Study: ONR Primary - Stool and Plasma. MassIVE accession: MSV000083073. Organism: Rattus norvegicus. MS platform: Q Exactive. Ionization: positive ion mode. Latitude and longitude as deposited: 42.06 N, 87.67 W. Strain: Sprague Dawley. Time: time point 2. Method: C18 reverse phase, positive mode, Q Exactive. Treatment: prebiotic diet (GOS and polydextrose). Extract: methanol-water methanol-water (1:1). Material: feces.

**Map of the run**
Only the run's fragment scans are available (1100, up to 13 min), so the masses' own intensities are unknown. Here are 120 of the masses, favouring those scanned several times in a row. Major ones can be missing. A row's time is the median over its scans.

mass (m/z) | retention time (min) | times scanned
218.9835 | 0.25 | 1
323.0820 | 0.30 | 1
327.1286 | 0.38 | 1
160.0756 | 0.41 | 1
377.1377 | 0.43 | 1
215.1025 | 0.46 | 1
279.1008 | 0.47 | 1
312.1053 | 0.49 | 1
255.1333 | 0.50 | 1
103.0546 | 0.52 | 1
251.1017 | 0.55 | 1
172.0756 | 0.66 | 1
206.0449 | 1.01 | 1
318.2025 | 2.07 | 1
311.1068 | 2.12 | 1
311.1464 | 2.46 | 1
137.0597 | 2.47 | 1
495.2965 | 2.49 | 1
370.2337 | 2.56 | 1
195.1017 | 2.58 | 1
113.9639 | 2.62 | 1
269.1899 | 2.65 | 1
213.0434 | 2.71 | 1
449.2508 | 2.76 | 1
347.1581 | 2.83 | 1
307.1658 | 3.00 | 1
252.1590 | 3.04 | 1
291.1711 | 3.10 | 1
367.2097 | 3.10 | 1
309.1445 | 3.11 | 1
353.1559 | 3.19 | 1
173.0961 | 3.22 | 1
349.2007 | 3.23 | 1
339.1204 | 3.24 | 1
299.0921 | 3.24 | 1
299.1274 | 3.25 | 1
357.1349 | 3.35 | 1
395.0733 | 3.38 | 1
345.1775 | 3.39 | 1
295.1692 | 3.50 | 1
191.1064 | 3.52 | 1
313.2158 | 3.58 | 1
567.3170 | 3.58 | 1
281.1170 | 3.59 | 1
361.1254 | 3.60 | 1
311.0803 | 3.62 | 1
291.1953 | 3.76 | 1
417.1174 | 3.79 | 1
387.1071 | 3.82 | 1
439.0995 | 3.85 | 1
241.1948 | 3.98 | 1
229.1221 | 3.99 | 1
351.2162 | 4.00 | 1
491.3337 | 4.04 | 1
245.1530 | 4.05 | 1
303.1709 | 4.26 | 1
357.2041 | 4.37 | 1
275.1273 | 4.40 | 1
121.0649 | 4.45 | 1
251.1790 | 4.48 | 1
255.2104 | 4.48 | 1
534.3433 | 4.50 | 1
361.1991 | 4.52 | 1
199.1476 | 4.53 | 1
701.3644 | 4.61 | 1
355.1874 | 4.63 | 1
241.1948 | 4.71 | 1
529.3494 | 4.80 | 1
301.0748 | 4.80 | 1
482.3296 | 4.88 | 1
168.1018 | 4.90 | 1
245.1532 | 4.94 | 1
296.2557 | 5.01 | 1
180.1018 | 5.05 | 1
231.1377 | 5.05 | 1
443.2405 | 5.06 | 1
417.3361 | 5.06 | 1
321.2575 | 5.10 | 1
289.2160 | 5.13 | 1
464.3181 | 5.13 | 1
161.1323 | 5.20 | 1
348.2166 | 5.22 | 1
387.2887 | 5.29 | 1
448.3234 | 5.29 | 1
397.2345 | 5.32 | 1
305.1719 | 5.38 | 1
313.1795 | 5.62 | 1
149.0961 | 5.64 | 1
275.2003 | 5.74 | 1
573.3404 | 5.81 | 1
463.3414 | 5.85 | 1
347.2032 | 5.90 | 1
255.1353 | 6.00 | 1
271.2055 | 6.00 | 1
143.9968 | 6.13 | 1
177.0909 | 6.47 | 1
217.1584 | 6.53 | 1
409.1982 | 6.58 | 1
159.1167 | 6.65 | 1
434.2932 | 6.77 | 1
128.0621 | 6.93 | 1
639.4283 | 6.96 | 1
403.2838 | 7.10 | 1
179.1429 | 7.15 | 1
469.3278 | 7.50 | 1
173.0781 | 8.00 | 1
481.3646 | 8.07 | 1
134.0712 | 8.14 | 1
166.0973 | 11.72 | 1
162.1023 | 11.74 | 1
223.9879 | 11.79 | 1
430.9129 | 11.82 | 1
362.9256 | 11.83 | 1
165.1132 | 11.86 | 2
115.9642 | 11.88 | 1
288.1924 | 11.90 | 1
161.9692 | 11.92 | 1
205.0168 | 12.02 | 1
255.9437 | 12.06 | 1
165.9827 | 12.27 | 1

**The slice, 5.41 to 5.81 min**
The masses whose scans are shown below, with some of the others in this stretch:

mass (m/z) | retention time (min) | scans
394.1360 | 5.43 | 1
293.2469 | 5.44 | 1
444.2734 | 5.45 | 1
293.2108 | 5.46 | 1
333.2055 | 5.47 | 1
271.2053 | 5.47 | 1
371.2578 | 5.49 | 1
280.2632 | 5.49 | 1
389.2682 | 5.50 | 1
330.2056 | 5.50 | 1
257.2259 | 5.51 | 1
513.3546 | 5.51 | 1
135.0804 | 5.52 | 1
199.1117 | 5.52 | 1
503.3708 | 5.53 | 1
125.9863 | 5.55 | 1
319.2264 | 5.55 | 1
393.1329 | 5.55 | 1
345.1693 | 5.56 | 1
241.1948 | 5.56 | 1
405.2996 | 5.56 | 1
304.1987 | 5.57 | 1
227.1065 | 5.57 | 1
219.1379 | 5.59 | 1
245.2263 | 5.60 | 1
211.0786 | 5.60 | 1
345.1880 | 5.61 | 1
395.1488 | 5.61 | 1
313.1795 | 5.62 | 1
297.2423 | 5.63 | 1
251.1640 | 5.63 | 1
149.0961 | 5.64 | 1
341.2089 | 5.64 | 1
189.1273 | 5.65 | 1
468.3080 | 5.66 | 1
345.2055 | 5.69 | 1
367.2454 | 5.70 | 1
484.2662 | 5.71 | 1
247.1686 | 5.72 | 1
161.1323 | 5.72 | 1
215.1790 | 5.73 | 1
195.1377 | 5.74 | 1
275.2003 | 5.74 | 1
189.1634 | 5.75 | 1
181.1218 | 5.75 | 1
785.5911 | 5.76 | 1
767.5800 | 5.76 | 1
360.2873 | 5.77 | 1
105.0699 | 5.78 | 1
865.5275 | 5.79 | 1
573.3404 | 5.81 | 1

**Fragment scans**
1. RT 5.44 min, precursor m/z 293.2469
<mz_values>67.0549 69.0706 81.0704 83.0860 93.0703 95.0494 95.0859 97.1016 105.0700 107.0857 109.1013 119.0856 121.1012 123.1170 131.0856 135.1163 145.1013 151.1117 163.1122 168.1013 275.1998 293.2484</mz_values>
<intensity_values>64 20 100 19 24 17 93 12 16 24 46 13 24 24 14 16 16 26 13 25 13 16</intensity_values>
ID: A weak lead: FA 18:3 methyl ester, C19H32O2, [M+H]+.
Peaks:
- m/z 67.0549 C5H7+
- m/z 69.0706 C5H9+
- m/z 81.0704 C6H9+
- m/z 83.0860 C6H11+
- m/z 93.0703 C7H9+
- m/z 95.0494 C6H7O+
- m/z 95.0859 C7H11+
- m/z 97.1016 C7H13+
- m/z 105.0700 C8H9+
- m/z 107.0857 C8H11+
- m/z 109.1013 C8H13+
- m/z 119.0856 C9H11+
- m/z 121.1012 C9H13+
- m/z 123.1170 C9H15+
- m/z 131.0856 C10H11+
- m/z 135.1163 C10H15+
- m/z 145.1013 C11H13+
- m/z 151.1117 C10H15O+
- m/z 163.1122 C11H15O+
- m/z 293.2484 precursor

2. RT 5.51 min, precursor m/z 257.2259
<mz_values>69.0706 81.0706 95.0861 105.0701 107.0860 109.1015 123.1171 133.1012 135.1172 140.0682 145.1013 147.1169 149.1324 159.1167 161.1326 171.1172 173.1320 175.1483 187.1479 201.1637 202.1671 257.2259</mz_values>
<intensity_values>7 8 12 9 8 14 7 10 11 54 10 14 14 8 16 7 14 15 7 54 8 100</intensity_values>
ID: Elutes with scan 1, and the two masses fit one molecule, C19H32O2, as [M+H]+ there and [M+H-2H2O]+ here. That would make the ion C19H29+.
Candidates, with the chance of each:
- 28% Androstenol, CC12C=CCC1C1CCC3CC(O)CCC3(C)C1CC2 as [M+H-H2O]+
- 10% Androstane-3,17-diol, CC12CCC3C(CCC4CC(O)CCC43C)C1CCC2O as [M+H-2H2O]+
- 4% (5alpha)-androstan-17-one, CC12CCC3C(CCC4CCCCC43C)C1CCC2=O as [M+H-H2O]+
- 58% something else
Peaks:
- m/z 69.0706 C5H9+
- m/z 81.0706 C6H9+
- m/z 95.0861 C7H11+
- m/z 105.0701 C8H9+
- m/z 107.0860 C8H11+
- m/z 109.1015 C8H13+
- m/z 123.1171 C9H15+
- m/z 133.1012 C10H13+
- m/z 135.1172 C10H15+
- m/z 145.1013 C11H13+
- m/z 147.1169 C11H15+
- m/z 149.1324 C11H17+
- m/z 159.1167 C12H15+ loss of C7H14
- m/z 161.1326 C12H17+ loss of C7H12
- m/z 171.1172 C13H15+ loss of C6H14
- m/z 173.1320 C13H17+ loss of C6H12
- m/z 175.1483 C13H19+ loss of C6H10
- m/z 187.1479 C14H19+ loss of C5H10
- m/z 201.1637 C15H21+ loss of C4H8
- m/z 257.2259 precursor

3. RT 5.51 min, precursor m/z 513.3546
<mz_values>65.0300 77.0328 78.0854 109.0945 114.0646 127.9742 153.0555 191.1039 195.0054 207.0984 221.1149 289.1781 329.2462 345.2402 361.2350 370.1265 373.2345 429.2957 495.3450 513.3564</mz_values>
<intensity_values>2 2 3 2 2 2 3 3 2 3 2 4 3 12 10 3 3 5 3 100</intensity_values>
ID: Likely formula C30H50O5 ([M+Na]+, ion C30H50NaO5+).
Peaks:
- m/z 127.9742 C4O5+•
- m/z 153.0555 C8H9O3+
- m/z 191.1039 C10H16NaO2+
- m/z 207.0984 C10H16NaO3+
- m/z 221.1149 C11H18NaO3+
- m/z 289.1781 C16H26NaO3+
- m/z 329.2462 C20H34NaO2+
- m/z 345.2402 C20H34NaO3+
- m/z 361.2350 C20H34NaO4+
- m/z 373.2345 C21H34NaO4+
- m/z 495.3450 C30H48NaO4+ loss of H2O
- m/z 513.3564 precursor

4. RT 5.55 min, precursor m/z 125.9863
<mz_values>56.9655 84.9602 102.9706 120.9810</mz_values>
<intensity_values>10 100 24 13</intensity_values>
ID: Reads as calcium adduct ion (CaC3H4NO2+).

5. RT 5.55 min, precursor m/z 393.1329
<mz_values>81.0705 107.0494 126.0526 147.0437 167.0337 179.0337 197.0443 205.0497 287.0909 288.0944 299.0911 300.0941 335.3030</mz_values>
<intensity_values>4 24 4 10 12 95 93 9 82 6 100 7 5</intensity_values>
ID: Likely formula C23H20O6 ([M+H]+, ion C23H21O6+). Likely class: Diarylheptanoids.
Candidates for C23H20O6 [M+H]+, with the chance of each:
- 17% COc1cc(O)c(Cc2ccccc2O)c(O)c1C(=O)C=Cc1ccc(O)cc1
- 14% methylphelligrin A, COc1cc2c(c(O)c1Cc1ccccc1O)C(=O)CC(c1ccc(O)cc1)O2
- 11% Methylphelligrin B, COc1cc(O)c2c(c1Cc1ccccc1O)OC(c1ccc(O)cc1)CC2=O
- 10% COc1cc(O)c(Cc2ccccc2O)c2c1C(=O)CC(c1ccc(O)cc1)O2 (in silico)
- 48% something else
Peaks:
- m/z 81.0705 C6H9+
- m/z 107.0494 C7H7O+
- m/z 147.0437 C9H7O2+
- m/z 167.0337 C8H7O4+
- m/z 179.0337 C9H7O4+
- m/z 197.0443 C9H9O5+
- m/z 205.0497 C11H9O4+
- m/z 287.0909 C16H15O5+
- m/z 299.0911 C17H15O5+ loss of C6H6O

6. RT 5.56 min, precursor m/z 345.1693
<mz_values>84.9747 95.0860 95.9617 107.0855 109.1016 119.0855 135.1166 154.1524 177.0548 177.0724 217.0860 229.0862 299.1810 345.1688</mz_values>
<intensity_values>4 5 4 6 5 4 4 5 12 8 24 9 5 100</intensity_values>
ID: Likely formula C20H24O5 ([M+H]+, ion C20H25O5+).
Peaks:
- m/z 95.0860 C7H11+
- m/z 107.0855 C8H11+
- m/z 109.1016 C8H13+
- m/z 119.0855 C9H11+
- m/z 135.1166 C10H15+
- m/z 177.0548 C10H9O3+
- m/z 217.0860 C13H13O3+
- m/z 229.0862 C14H13O3+
- m/z 345.1688 precursor

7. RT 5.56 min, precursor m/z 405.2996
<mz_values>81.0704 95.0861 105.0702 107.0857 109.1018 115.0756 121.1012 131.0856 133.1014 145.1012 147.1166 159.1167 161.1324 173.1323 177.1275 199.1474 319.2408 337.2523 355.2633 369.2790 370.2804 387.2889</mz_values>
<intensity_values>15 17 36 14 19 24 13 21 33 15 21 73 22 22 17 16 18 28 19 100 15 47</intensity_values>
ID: C25H40O4, [M+H]+: COC(=O)CCC(C)C1CCC2C3CC(=O)C4CC(O)CCC4(C)C3CCC12C or an isomer (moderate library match). Class: Lipids and lipid-like molecules / Steroids and steroid derivatives.
Peaks:
- m/z 81.0704 C6H9+
- m/z 95.0861 C7H11+
- m/z 105.0702 C8H9+
- m/z 107.0857 C8H11+
- m/z 109.1018 C8H13+
- m/z 115.0756 C6H11O2+
- m/z 121.1012 C9H13+
- m/z 131.0856 C10H11+
- m/z 133.1014 C10H13+
- m/z 145.1012 C11H13+
- m/z 147.1166 C11H15+
- m/z 159.1167 C12H15+
- m/z 161.1324 C12H17+
- m/z 173.1323 C13H17+
- m/z 177.1275 C12H17O+
- m/z 199.1474 C15H19+
- m/z 337.2523 C24H33O+
- m/z 355.2633 C24H35O2+
- m/z 369.2790 C25H37O2+ loss of 2 H2O
- m/z 387.2889 C25H39O3+ loss of H2O

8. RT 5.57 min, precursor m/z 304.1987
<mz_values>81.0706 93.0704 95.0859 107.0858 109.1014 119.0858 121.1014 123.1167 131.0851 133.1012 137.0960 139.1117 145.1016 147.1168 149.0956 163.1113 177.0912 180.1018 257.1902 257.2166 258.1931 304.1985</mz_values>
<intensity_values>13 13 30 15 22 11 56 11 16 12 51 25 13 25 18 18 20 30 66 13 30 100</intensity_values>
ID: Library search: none. No confident formula. Fragments with one fitting formula: 147.1168 C11H15+, 139.1117 C9H15O+, 137.0960 C9H13O+, 133.1012 C10H13+, 123.1167 C9H15+, 121.1014 C9H13+, 119.0858 C9H11+, 109.1014 C8H13+, 107.0858 C8H11+, 95.0859 C7H11+, 93.0704 C7H9+.

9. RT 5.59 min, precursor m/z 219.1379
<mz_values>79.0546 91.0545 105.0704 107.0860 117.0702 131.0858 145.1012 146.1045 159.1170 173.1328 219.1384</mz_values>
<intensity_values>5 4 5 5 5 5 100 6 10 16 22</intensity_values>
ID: Likely formula C14H18O2 ([M+H]+, ion C14H19O2+).
Candidates for C14H18O2 [M+H]+, with the chance of each:
- 25% 11beta,13-dihydrocostunolide, CC1=C2C(=CCC1)CCC1C(C)C(=O)OC21
- 75% something else
Peaks:
- m/z 79.0546 C6H7+
- m/z 91.0545 C7H7+
- m/z 105.0704 C8H9+
- m/z 107.0860 C8H11+
- m/z 117.0702 C9H9+
- m/z 131.0858 C10H11+ loss of C4H8O2
- m/z 145.1012 C11H13+ loss of C3H6O2
- m/z 159.1170 C12H15+ loss of C2H4O2
- m/z 173.1328 C13H17+ loss of CH2O2
- m/z 219.1384 precursor

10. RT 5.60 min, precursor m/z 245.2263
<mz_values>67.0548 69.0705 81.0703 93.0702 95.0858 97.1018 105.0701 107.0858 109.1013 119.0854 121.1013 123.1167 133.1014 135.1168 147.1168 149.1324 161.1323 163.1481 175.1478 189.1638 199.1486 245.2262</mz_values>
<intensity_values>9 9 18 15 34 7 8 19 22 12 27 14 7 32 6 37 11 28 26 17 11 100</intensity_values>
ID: Composition C18H29+; not identified further.
Peaks:
- m/z 67.0548 C5H7+
- m/z 69.0705 C5H9+
- m/z 81.0703 C6H9+
- m/z 93.0702 C7H9+
- m/z 95.0858 C7H11+
- m/z 97.1018 C7H13+
- m/z 105.0701 C8H9+
- m/z 107.0858 C8H11+
- m/z 109.1013 C8H13+
- m/z 119.0854 C9H11+
- m/z 121.1013 C9H13+
- m/z 123.1167 C9H15+
- m/z 133.1014 C10H13+
- m/z 135.1168 C10H15+
- m/z 147.1168 C11H15+ loss of C7H14
- m/z 149.1324 C11H17+ loss of C7H12
- m/z 161.1323 C12H17+ loss of C6H12
- m/z 163.1481 C12H19+ loss of C6H10
- m/z 175.1478 C13H19+ loss of C5H10
- m/z 189.1638 C14H21+ loss of C4H8
- m/z 245.2262 precursor

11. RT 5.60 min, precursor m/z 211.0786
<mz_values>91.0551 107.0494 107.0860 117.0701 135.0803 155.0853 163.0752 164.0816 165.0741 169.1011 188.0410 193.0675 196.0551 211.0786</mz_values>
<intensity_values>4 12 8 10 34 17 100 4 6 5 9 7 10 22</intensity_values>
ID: Likely formula C11H14O2S ([M+H]+, ion C11H15O2S+).
Peaks:
- m/z 91.0551 C7H7+
- m/z 107.0494 C7H7O+
- m/z 107.0860 C8H11+
- m/z 117.0701 C9H9+ loss of C2H6O2S
- m/z 135.0803 C9H11O+ loss of C2H4OS
- m/z 163.0752 C10H11O2+ loss of CH4S
- m/z 165.0741 C10H13S+ loss of CH2O2
- m/z 193.0675 C11H13OS+ loss of H2O
- m/z 196.0551 C10H12O2S+•
- m/z 211.0786 precursor

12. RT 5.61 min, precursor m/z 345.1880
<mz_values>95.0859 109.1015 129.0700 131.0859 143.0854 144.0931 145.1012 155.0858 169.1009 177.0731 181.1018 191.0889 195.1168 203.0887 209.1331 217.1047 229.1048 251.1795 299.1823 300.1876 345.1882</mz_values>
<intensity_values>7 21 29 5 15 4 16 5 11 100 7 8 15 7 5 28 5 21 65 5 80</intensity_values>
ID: Likely formula C21H28O2S ([M+H]+, ion C21H29O2S+). Likely class: Prenol lipids.
Peaks:
- m/z 95.0859 C7H11+
- m/z 109.1015 C8H13+
- m/z 129.0700 C10H9+
- m/z 131.0859 C10H11+
- m/z 143.0854 C11H11+
- m/z 145.1012 C11H13+
- m/z 155.0858 C12H11+
- m/z 169.1009 C13H13+
- m/z 177.0731 C11H13S+
- m/z 181.1018 C14H13+
- m/z 191.0889 C12H15S+
- m/z 195.1168 C15H15+
- m/z 203.0887 C13H15S+
- m/z 209.1331 C16H17+
- m/z 217.1047 C14H17S+
- m/z 229.1048 C15H17S+
- m/z 251.1795 C19H23+ loss of C2H6O2S
- m/z 299.1823 C20H27S+ loss of CH2O2
- m/z 345.1882 precursor

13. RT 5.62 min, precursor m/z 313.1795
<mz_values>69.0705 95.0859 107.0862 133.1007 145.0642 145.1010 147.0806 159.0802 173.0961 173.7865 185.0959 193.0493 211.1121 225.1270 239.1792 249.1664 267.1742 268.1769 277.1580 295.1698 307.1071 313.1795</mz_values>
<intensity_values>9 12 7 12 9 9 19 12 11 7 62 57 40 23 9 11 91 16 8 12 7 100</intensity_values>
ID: Composition C20H25O3+; not identified further.
Candidates for C20H24O3 [M+H]+, with the chance of each:
- 16% Cc1c2c(cc3occc13)C1(C)CCCC(C)(C(=O)O)C1CC2
- 84% something else
Peaks:
- m/z 69.0705 C5H9+
- m/z 95.0859 C7H11+
- m/z 107.0862 C8H11+
- m/z 133.1007 C10H13+
- m/z 145.0642 C10H9O+
- m/z 145.1010 C11H13+
- m/z 147.0806 C10H11O+
- m/z 159.0802 C11H11O+
- m/z 173.0961 C12H13O+
- m/z 185.0959 C13H13O+
- m/z 211.1121 C15H15O+
- m/z 225.1270 C16H17O+ loss of C4H8O2
- m/z 239.1792 C18H23+ loss of C2H2O3
- m/z 267.1742 C19H23O+ loss of CH2O2
- m/z 277.1580 C20H21O+ loss of 2 H2O
- m/z 295.1698 C20H23O2+ loss of H2O
- m/z 313.1795 precursor

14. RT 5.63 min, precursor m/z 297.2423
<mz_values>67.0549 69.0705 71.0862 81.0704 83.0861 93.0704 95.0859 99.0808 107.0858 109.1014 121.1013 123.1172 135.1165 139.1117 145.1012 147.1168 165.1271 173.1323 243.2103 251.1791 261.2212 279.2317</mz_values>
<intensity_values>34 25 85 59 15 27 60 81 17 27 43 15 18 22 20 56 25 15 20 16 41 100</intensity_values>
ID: Composition C18H33O3+; not identified further.
Peaks:
- m/z 67.0549 C5H7+
- m/z 69.0705 C5H9+
- m/z 71.0862 C5H11+
- m/z 81.0704 C6H9+
- m/z 83.0861 C6H11+
- m/z 93.0704 C7H9+
- m/z 95.0859 C7H11+
- m/z 99.0808 C6H11O+
- m/z 107.0858 C8H11+
- m/z 109.1014 C8H13+
- m/z 121.1013 C9H13+
- m/z 123.1172 C9H15+
- m/z 135.1165 C10H15+
- m/z 139.1117 C9H15O+
- m/z 145.1012 C11H13+
- m/z 147.1168 C11H15+
- m/z 165.1271 C11H17O+
- m/z 243.2103 C18H27+ loss of 3 H2O
- m/z 261.2212 C18H29O+ loss of 2 H2O
- m/z 279.2317 C18H31O2+ loss of H2O

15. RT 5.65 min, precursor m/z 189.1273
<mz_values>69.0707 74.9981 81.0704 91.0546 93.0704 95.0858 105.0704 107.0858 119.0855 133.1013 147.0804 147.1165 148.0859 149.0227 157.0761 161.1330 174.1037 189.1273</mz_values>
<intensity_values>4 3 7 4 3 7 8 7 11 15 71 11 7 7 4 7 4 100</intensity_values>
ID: Composition C13H17O+; not identified further.
Peaks:
- m/z 69.0707 C5H9+
- m/z 81.0704 C6H9+
- m/z 91.0546 C7H7+ loss of C6H10O
- m/z 93.0704 C7H9+ loss of C6H8O
- m/z 95.0858 C7H11+ loss of C6H6O
- m/z 105.0704 C8H9+ loss of C5H8O
- m/z 107.0858 C8H11+ loss of C5H6O
- m/z 119.0855 C9H11+ loss of C4H6O
- m/z 133.1013 C10H13+ loss of C3H4O
- m/z 147.0804 C10H11O+ loss of C3H6
- m/z 147.1165 C11H15+ loss of C2H2O
- m/z 161.1330 C12H17+ loss of CO
- m/z 189.1273 precursor

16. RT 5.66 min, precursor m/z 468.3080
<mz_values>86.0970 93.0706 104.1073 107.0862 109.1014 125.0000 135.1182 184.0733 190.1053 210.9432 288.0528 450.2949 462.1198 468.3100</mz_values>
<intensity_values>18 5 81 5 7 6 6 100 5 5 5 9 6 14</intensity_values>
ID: Level 3: LPC 14:0 | C22H46NO7P | [M+H]+.
Peaks:
- m/z 86.0970 C5H12N+
- m/z 93.0706 C7H9+
- m/z 104.1073 C5H14NO+
- m/z 107.0862 C8H11+
- m/z 109.1014 C8H13+
- m/z 125.0000 C2H6O4P+
- m/z 184.0733 C5H15NO4P+
- m/z 468.3100 precursor

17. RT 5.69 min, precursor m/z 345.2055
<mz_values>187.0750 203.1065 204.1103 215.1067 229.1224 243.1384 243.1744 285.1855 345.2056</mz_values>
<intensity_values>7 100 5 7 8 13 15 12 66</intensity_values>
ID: Likely formula C21H28O4 ([M+H]+, ion C21H29O4+). Likely class: Prenol lipids.
Candidates for C21H28O4 [M+H]+, with the chance of each:
- 13% COC(=O)C1(C)CCCC2(C)c3cc(O)c(C(C)C)cc3C(=O)CC12
- 10% COC(=O)C1(C)CCCC2(C)c3cc(OC)c(C(C)=O)cc3CCC12
- 5% COC(=O)C1(C)CCCC2(C)c3ccc(C(C)C)cc3OC(=O)CC12
- 72% something else
Peaks:
- m/z 187.0750 C12H11O2+
- m/z 203.1065 C13H15O2+
- m/z 215.1067 C14H15O2+
- m/z 229.1224 C15H17O2+
- m/z 243.1384 C16H19O2+
- m/z 243.1744 C17H23O+
- m/z 285.1855 C19H25O2+ loss of C2H4O2
- m/z 345.2056 precursor

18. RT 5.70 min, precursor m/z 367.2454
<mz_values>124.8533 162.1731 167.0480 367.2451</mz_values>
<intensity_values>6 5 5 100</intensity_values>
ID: Tentative composition C19H36NaO5+. Another ion of the same compound would help confirm this.

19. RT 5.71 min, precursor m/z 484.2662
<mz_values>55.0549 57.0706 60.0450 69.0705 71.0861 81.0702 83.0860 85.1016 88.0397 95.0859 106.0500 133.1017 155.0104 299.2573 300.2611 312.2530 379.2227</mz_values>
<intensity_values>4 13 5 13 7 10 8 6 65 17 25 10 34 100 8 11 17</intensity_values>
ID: A weak lead: LPS 15:0, C21H42NO9P, [M+H]+.
Peaks:
- m/z 55.0549 C4H7+
- m/z 57.0706 C4H9+
- m/z 60.0450 C2H6NO+
- m/z 69.0705 C5H9+
- m/z 71.0861 C5H11+
- m/z 81.0702 C6H9+
- m/z 83.0860 C6H11+
- m/z 85.1016 C6H13+
- m/z 88.0397 C3H6NO2+
- m/z 95.0859 C7H11+
- m/z 106.0500 C3H8NO3+
- m/z 133.1017 C10H13+
- m/z 155.0104 C3H8O5P+
- m/z 299.2573 C18H35O3+
- m/z 312.2530 C18H34NO3+

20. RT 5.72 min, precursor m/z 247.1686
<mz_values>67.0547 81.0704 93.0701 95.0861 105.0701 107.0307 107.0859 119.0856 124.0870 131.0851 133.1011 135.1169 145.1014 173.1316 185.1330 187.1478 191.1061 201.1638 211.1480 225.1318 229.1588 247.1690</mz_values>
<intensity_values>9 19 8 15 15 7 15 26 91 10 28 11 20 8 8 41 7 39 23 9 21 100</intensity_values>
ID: Composition C16H23O2+; not identified further.
Peaks:
- m/z 67.0547 C5H7+
- m/z 81.0704 C6H9+
- m/z 93.0701 C7H9+
- m/z 95.0861 C7H11+
- m/z 105.0701 C8H9+
- m/z 107.0859 C8H11+
- m/z 119.0856 C9H11+
- m/z 131.0851 C10H11+
- m/z 133.1011 C10H13+
- m/z 135.1169 C10H15+
- m/z 145.1014 C11H13+
- m/z 173.1316 C13H17+ loss of C3H6O2
- m/z 185.1330 C14H17+ loss of C2H6O2
- m/z 187.1478 C14H19+ loss of C2H4O2
- m/z 191.1061 C12H15O2+ loss of C4H8
- m/z 201.1638 C15H21+ loss of CH2O2
- m/z 211.1480 C16H19+ loss of 2 H2O
- m/z 229.1588 C16H21O+ loss of H2O
- m/z 247.1690 precursor

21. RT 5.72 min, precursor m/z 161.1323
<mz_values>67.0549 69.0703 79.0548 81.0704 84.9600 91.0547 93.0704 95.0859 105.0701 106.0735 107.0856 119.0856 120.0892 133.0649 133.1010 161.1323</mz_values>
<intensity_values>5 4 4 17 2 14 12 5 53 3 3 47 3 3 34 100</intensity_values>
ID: Composition C12H17+; not identified further.
Peaks:
- m/z 67.0549 C5H7+ loss of C7H10
- m/z 69.0703 C5H9+ loss of C7H8
- m/z 79.0548 C6H7+ loss of C6H10
- m/z 81.0704 C6H9+ loss of C6H8
- m/z 91.0547 C7H7+ loss of C5H10
- m/z 93.0704 C7H9+ loss of C5H8
- m/z 95.0859 C7H11+ loss of C5H6
- m/z 105.0701 C8H9+ loss of C4H8
- m/z 107.0856 C8H11+ loss of C4H6
- m/z 119.0856 C9H11+ loss of C3H6
- m/z 133.1010 C10H13+ loss of C2H4
- m/z 161.1323 precursor

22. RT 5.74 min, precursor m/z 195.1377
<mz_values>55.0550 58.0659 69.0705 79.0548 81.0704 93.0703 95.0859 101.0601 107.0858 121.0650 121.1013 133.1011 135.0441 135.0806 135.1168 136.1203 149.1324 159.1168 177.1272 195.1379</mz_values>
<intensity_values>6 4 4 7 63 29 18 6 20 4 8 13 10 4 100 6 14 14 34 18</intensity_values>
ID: Composition C12H19O2+; not identified further. Likely class: Lactones.
Peaks:
- m/z 55.0550 C4H7+
- m/z 69.0705 C5H9+
- m/z 79.0548 C6H7+
- m/z 81.0704 C6H9+
- m/z 93.0703 C7H9+
- m/z 95.0859 C7H11+
- m/z 101.0601 C5H9O2+ loss of C7H10
- m/z 107.0858 C8H11+ loss of C4H8O2
- m/z 121.0650 C8H9O+ loss of C4H10O
- m/z 121.1013 C9H13+ loss of C3H6O2
- m/z 133.1011 C10H13+ loss of C2H6O2
- m/z 135.0806 C9H11O+ loss of C3H8O
- m/z 135.1168 C10H15+ loss of C2H4O2
- m/z 149.1324 C11H17+ loss of CH2O2
- m/z 159.1168 C12H15+ loss of 2 H2O
- m/z 177.1272 C12H17O+ loss of H2O
- m/z 195.1379 precursor

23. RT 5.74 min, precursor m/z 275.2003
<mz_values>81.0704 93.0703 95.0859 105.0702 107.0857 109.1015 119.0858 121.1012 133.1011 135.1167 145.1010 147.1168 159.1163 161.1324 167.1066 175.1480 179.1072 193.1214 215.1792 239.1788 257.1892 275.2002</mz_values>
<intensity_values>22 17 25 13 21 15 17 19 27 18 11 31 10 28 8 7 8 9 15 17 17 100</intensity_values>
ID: Composition C18H27O2+; not identified further. Likely class: Fatty Acyls.
Peaks:
- m/z 81.0704 C6H9+
- m/z 93.0703 C7H9+
- m/z 95.0859 C7H11+
- m/z 105.0702 C8H9+
- m/z 107.0857 C8H11+
- m/z 109.1015 C8H13+
- m/z 119.0858 C9H11+
- m/z 121.1012 C9H13+
- m/z 133.1011 C10H13+
- m/z 135.1167 C10H15+
- m/z 145.1010 C11H13+
- m/z 147.1168 C11H15+
- m/z 159.1163 C12H15+
- m/z 161.1324 C12H17+
- m/z 167.1066 C10H15O2+
- m/z 175.1480 C13H19+
- m/z 179.1072 C11H15O2+ loss of C7H12
- m/z 193.1214 C12H17O2+ loss of C6H10
- m/z 215.1792 C16H23+ loss of C2H4O2
- m/z 239.1788 C18H23+ loss of 2 H2O
- m/z 257.1892 C18H25O+ loss of H2O
- m/z 275.2002 precursor

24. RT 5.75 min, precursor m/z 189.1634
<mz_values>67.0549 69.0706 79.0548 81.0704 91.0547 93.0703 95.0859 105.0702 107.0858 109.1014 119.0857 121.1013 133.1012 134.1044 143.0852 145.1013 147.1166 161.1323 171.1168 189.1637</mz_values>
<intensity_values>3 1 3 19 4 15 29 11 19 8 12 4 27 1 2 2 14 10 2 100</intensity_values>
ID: Composition C14H21+; not identified further.
Peaks:
- m/z 67.0549 C5H7+
- m/z 69.0706 C5H9+
- m/z 79.0548 C6H7+
- m/z 81.0704 C6H9+
- m/z 91.0547 C7H7+ loss of C7H14
- m/z 93.0703 C7H9+ loss of C7H12
- m/z 95.0859 C7H11+ loss of C7H10
- m/z 105.0702 C8H9+ loss of C6H12
- m/z 107.0858 C8H11+ loss of C6H10
- m/z 109.1014 C8H13+ loss of C6H8
- m/z 119.0857 C9H11+ loss of C5H10
- m/z 121.1013 C9H13+ loss of C5H8
- m/z 133.1012 C10H13+ loss of C4H8
- m/z 145.1013 C11H13+ loss of C3H8
- m/z 147.1166 C11H15+ loss of C3H6
- m/z 161.1323 C12H17+ loss of C2H4
- m/z 189.1637 precursor

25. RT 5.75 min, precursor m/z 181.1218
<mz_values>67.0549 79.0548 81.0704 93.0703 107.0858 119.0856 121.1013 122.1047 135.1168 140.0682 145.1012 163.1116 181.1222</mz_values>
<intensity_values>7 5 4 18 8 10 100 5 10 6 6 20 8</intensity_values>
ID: Likely formula C11H16O2 ([M+H]+, ion C11H17O2+).
Peaks:
- m/z 67.0549 C5H7+
- m/z 79.0548 C6H7+
- m/z 81.0704 C6H9+
- m/z 93.0703 C7H9+ loss of C4H8O2
- m/z 107.0858 C8H11+ loss of C3H6O2
- m/z 119.0856 C9H11+ loss of C2H6O2
- m/z 121.1013 C9H13+ loss of C2H4O2
- m/z 135.1168 C10H15+ loss of CH2O2
- m/z 145.1012 C11H13+ loss of 2 H2O
- m/z 163.1116 C11H15O+ loss of H2O
- m/z 181.1222 precursor

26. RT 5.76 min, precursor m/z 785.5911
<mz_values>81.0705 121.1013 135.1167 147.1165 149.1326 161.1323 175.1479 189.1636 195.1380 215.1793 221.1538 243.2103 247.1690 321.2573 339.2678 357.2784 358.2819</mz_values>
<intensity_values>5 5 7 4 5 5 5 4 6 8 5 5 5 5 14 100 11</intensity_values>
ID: Composition C48H81O8+; not identified further. Likely class: Steroids and steroid derivatives.
Peaks:
- m/z 81.0705 C6H9+
- m/z 121.1013 C9H13+
- m/z 135.1167 C10H15+
- m/z 147.1165 C11H15+
- m/z 149.1326 C11H17+
- m/z 161.1323 C12H17+
- m/z 175.1479 C13H19+
- m/z 189.1636 C14H21+
- m/z 195.1380 C12H19O2+
- m/z 215.1793 C16H23+
- m/z 221.1538 C14H21O2+
- m/z 243.2103 C18H27+
- m/z 247.1690 C16H23O2+
- m/z 321.2573 C24H33+
- m/z 339.2678 C24H35O+
- m/z 357.2784 C24H37O2+

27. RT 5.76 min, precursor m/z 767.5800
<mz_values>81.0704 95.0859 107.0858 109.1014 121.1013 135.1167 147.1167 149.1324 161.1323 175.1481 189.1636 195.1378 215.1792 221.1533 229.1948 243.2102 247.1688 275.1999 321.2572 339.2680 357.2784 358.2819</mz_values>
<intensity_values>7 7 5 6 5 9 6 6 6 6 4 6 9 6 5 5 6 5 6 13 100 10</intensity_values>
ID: [M+H]+ of C48H78O7; a weak lead is CC(CCC(=O)OC1CCC2(C)C(CCC3C2CC(O)C2(C)C(C(C)CCC(=O)O)CCC32)C1)C1CCC2C3CCC4CC(O)CCC4(C)C3CC(O)C12C or something close to it. Likely class: Steroids and steroid derivatives.
Peaks:
- m/z 81.0704 C6H9+
- m/z 95.0859 C7H11+
- m/z 107.0858 C8H11+
- m/z 109.1014 C8H13+
- m/z 121.1013 C9H13+
- m/z 135.1167 C10H15+
- m/z 147.1167 C11H15+
- m/z 149.1324 C11H17+
- m/z 161.1323 C12H17+
- m/z 175.1481 C13H19+
- m/z 189.1636 C14H21+
- m/z 195.1378 C12H19O2+
- m/z 215.1792 C16H23+
- m/z 221.1533 C14H21O2+
- m/z 229.1948 C17H25+
- m/z 243.2102 C18H27+
- m/z 247.1688 C16H23O2+
- m/z 275.1999 C18H27O2+
- m/z 321.2572 C24H33+
- m/z 339.2680 C24H35O+
- m/z 357.2784 C24H37O2+

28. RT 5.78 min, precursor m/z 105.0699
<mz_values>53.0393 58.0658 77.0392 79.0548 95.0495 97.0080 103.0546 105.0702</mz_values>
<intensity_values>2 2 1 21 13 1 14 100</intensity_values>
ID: Composition C8H9+; not identified further.

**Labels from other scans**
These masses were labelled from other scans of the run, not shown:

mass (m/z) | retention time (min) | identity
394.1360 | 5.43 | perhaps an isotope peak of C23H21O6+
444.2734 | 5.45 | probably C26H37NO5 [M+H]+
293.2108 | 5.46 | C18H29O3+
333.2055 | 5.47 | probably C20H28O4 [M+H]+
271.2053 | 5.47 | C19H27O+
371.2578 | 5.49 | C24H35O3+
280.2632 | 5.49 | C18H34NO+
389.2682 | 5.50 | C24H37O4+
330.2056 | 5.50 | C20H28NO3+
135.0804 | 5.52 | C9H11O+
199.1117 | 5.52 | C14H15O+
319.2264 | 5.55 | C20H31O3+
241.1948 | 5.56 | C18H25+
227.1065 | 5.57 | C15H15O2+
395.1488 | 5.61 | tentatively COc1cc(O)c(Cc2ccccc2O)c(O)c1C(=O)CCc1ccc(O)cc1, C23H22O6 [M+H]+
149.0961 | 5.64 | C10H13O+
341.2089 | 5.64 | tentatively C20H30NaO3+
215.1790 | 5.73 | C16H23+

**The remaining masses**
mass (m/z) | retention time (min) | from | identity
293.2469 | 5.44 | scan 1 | tentatively FA 18:3 methyl ester, C19H32O2 [M+H]+
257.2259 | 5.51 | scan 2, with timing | probably [M+H-2H2O]+ of the molecule that gives 293.2469 (tentatively FA 18:3 methyl ester)
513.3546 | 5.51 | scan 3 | probably C30H50O5 [M+Na]+
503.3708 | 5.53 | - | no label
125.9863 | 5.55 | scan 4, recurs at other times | probably a calcium adduct ion (perhaps background, or a peak's tail)
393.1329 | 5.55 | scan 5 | probably C23H20O6 [M+H]+
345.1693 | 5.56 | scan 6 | probably C20H24O5 [M+H]+
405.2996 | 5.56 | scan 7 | tentatively COC(=O)CCC(C)C1CCC2C3CC(=O)C4CC(O)CCC4(C)C3CCC12C or an isomer, C25H40O4 [M+H]+
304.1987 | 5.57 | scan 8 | no label
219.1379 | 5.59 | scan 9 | probably C14H18O2 [M+H]+
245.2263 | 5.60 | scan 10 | C18H29+
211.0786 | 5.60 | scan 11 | probably C11H14O2S [M+H]+
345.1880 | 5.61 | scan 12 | probably C21H28O2S [M+H]+
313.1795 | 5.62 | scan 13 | C20H25O3+
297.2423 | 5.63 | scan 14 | C18H33O3+
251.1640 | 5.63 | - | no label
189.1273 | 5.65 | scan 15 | C13H17O+
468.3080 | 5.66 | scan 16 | LPC 14:0, C22H46NO7P [M+H]+
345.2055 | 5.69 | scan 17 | probably C21H28O4 [M+H]+
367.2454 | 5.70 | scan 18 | tentatively C19H36NaO5+
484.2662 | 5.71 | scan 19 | tentatively LPS 15:0, C21H42NO9P [M+H]+
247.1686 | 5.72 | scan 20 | C16H23O2+
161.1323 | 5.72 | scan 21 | C12H17+
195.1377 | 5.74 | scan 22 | C12H19O2+
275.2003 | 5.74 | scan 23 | C18H27O2+
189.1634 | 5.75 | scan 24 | C14H21+
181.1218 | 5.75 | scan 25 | probably C11H16O2 [M+H]+
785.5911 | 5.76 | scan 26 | C48H81O8+
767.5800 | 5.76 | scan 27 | tentatively CC(CCC(=O)OC1CCC2(C)C(CCC3C2CC(O)C2(C)C(C(C)CCC(=O)O)CCC32)C1)C1CCC2C3CCC4CC(O)CCC4(C)C3CC(O)C12C or an isomer, C48H78O7 [M+H]+
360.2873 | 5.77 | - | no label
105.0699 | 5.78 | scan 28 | probably C8H9+
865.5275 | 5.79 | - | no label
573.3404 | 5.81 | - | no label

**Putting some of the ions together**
- At 5.44 min, 2 masses probably come from one molecule, tentatively FA 18:3 methyl ester (C19H32O2): 293.2469 [M+H]+ and 257.2259 [M+H-2H2O]+.